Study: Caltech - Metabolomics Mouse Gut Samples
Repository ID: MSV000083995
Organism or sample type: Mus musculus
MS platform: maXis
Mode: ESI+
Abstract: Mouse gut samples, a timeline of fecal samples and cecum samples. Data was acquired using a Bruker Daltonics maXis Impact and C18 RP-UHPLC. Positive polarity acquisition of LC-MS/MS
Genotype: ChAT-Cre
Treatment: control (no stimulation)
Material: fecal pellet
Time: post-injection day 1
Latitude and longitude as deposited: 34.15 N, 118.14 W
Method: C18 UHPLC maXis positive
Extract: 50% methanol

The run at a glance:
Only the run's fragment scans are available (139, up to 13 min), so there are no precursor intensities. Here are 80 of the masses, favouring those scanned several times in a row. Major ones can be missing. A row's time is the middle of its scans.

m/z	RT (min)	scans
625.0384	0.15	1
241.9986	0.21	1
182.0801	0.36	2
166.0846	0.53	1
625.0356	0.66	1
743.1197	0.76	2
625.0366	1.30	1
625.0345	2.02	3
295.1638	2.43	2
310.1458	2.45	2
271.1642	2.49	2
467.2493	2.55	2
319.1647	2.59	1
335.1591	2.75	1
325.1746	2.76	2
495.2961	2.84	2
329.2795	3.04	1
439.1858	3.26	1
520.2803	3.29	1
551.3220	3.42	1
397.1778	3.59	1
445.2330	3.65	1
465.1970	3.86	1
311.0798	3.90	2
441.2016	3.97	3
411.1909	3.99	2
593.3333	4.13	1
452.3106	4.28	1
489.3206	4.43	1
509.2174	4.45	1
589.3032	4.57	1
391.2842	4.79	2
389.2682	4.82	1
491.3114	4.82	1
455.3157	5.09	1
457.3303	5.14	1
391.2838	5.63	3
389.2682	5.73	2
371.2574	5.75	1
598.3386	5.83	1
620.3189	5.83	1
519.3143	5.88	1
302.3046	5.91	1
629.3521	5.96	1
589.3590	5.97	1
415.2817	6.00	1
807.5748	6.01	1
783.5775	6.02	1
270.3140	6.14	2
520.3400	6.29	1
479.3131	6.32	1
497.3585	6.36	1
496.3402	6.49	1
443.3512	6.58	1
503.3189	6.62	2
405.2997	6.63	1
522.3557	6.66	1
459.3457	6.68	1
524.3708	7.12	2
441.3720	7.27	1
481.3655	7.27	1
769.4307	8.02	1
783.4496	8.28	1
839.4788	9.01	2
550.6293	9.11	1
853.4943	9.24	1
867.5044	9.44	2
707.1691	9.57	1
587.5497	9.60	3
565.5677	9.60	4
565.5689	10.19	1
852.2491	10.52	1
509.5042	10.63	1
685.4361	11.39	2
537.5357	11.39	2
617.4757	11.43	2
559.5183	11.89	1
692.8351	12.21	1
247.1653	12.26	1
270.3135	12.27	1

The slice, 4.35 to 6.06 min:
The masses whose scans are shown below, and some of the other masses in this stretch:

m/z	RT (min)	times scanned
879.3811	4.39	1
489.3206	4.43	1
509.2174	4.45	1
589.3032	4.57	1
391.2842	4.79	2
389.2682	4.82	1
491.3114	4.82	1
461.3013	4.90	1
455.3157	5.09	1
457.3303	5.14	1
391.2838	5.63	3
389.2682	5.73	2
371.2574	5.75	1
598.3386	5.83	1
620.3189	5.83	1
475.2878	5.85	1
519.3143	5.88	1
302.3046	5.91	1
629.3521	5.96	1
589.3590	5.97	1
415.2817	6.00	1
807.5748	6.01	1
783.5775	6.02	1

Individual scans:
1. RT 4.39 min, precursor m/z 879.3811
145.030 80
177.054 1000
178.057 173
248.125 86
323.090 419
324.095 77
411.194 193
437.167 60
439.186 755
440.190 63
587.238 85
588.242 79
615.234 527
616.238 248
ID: C48H55N4O12+; most likely C48H54N4O12 as [M+H]+. No structure assigned.
Annotated peaks: m/z 177.054 C10H9O3+ | m/z 437.167 C24H25N2O6+ | m/z 615.234 C39H35O7+

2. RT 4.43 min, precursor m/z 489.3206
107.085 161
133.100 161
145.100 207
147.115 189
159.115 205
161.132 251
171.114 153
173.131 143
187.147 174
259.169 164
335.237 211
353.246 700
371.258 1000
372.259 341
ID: C29H45O6+; most likely C29H44O6 as [M+H]+. No structure assigned. This scan alone may not settle the call.
Possible structures for C29H44O6 [M+H]+ (probability): 0.23 CC1(C)CCC2(C(=O)O)CCC3=C(CCC4C3(C)CCC3C4(C)CC(O)C(O)C3(C)C(=O)O)C2C1 | 0.77 other
Annotated peaks: m/z 107.085 C8H11+ | m/z 133.100 C10H13+ | m/z 145.100 C11H13+ | m/z 147.115 C11H15+ | m/z 159.115 C12H15+ | m/z 161.132 C12H17+ | m/z 171.114 C13H15+ | m/z 173.131 C13H17+ | m/z 187.147 C14H19+ | m/z 353.246 C24H33O2+

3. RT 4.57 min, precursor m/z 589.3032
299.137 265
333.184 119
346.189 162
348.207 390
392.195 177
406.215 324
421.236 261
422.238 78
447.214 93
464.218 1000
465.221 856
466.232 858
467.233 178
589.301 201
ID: C33H41N4O6+; most likely C33H40N4O6 as [M+H]+. No structure assigned. Class: Tetrapyrroles and derivatives.
Possible structures for C33H40N4O6 [M+H]+ (probability): 0.13 CC=C1C(=CC2=NC(=Cc3[nH]c(CC4NC(=O)C(CC)=C4C)c(C)c3CCC(=O)O)C(CCC(=O)O)=C2C)NC(=O)C1C (in silico) | 0.87 other
Annotated peaks: m/z 299.137 C17H19N2O3+ | m/z 333.184 C23H25O2+ | m/z 346.189 C22H24N3O+ | m/z 406.215 C29H28NO+ | m/z 447.214 C28H31O5+ | m/z 464.218 C31H30NO3+ | m/z 465.221 C26H31N3O5+• | m/z 589.301 C33H41N4O6+ precursor

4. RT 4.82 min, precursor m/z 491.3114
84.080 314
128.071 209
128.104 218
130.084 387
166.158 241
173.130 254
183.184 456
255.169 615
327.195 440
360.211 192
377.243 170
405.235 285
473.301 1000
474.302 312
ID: Ion formula probably C27H43N2O6+. This scan alone may not settle the call.
Annotated peaks: m/z 84.080 C5H10N+ | m/z 166.158 C11H20N+ | m/z 173.130 C13H17+ | m/z 183.184 C11H23N2+ | m/z 255.169 C13H23N2O3+ | m/z 327.195 C21H27O3+ | m/z 377.243 C26H33O2+ | m/z 405.235 C22H33N2O5+ loss of C5H10O

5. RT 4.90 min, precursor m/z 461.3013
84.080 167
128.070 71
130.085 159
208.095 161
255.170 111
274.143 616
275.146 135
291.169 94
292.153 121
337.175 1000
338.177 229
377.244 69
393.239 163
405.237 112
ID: C26H41N2O5+; most likely C26H40N2O5 as [M+H]+. No structure assigned.
Annotated peaks: m/z 84.080 C5H10N+ | m/z 128.070 C6H10NO2+ | m/z 130.085 C6H12NO2+ | m/z 208.095 C11H14NO3+ | m/z 255.170 C13H23N2O3+ | m/z 274.143 C16H20NO3+ | m/z 291.169 C16H23N2O3+ | m/z 292.153 C16H22NO4+ | m/z 337.175 C17H25N2O5+ | m/z 405.237 C22H33N2O5+ loss of C4H8

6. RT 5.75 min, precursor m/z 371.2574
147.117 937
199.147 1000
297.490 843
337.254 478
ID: Ion formula C24H35O3+; adduct and structure open. This scan alone may not settle the call.

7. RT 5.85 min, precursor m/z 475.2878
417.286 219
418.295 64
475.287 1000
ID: Ion formula probably C22H44NaO9+. This scan alone may not settle the call.

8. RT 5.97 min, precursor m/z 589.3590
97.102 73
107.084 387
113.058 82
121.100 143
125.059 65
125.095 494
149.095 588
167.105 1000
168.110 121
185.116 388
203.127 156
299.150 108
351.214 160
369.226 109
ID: Small ions: 125.059 C7H9O2+, 121.100 C9H13+, 107.084 C8H11+.

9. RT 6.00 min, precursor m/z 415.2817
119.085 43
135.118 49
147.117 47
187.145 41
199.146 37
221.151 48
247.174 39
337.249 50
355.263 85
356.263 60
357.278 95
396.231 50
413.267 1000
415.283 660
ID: Ranked ion formulas (unconfirmed): C26H39O4+, score 0.17.

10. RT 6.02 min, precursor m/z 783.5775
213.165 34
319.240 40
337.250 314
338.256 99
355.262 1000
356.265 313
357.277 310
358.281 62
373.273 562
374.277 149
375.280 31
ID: [M+H]+ of C48H78O8; a weak lead is CC(CCC(=O)O)C1CCC2C3C(O)CC4CC(OC(=O)CCC(C)C5CCC6C7C(O)CC8CC(O)CCC8(C)C7CC(O)C56C)CCC4(C)C3CCC12C or something close to it.
Possible structures for C48H78O8 [M+H]+ (probability): 0.38 CC(CCC(=O)O)C1CCC2C3C(O)CC4CC(OC(=O)CCC(C)C5CCC6C7C(O)CC8CC(O)CCC8(C)C7CC(O)C56C)CCC4(C)C3CCC12C | 0.10 CC(CCC(=O)OC1CCC2(C)C(C1)CC(O)C1C2CC(O)C2(C)C(C(C)CCC(=O)O)CCC12)C1CCC2C3CCC4CC(O)CCC4(C)C3CC(O)C12C | 0.07 CC(CCC(=O)OC1CCC2(C)C(C1)CC(O)C1C2CC(O)C2(C)C(C(C)CCC(=O)O)CCC12)C1CCC2C3C(O)CC4CC(O)CCC4(C)C3CCC12C | 0.45 other
Annotated peaks: m/z 337.250 C24H33O+ | m/z 355.262 C24H35O2+ | m/z 357.277 C24H37O2+ | m/z 373.273 C24H37O3+

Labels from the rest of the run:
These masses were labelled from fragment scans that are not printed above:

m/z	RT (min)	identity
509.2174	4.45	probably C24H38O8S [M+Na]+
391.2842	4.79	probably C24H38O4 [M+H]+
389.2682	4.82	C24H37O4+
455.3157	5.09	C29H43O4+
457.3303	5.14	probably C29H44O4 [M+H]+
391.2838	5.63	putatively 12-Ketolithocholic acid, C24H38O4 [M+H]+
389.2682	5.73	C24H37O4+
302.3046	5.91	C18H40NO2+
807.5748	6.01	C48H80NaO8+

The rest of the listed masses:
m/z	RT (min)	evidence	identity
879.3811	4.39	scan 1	probably C48H54N4O12 [M+H]+
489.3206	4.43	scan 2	probably C29H44O6 [M+H]+
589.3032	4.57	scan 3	probably C33H40N4O6 [M+H]+
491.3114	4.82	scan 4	tentatively C27H43N2O6+
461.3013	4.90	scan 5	probably C26H40N2O5 [M+H]+
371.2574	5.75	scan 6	probably C24H35O3+
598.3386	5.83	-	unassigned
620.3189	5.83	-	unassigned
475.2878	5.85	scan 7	tentatively C22H44NaO9+
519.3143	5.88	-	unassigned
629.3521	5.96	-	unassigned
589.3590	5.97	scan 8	unassigned
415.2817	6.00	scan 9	unassigned
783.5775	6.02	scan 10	tentatively CC(CCC(=O)O)C1CCC2C3C(O)CC4CC(OC(=O)CCC(C)C5CCC6C7C(O)CC8CC(O)CCC8(C)C7CC(O)C56C)CCC4(C)C3CCC12C or an isomer, C48H78O8 [M+H]+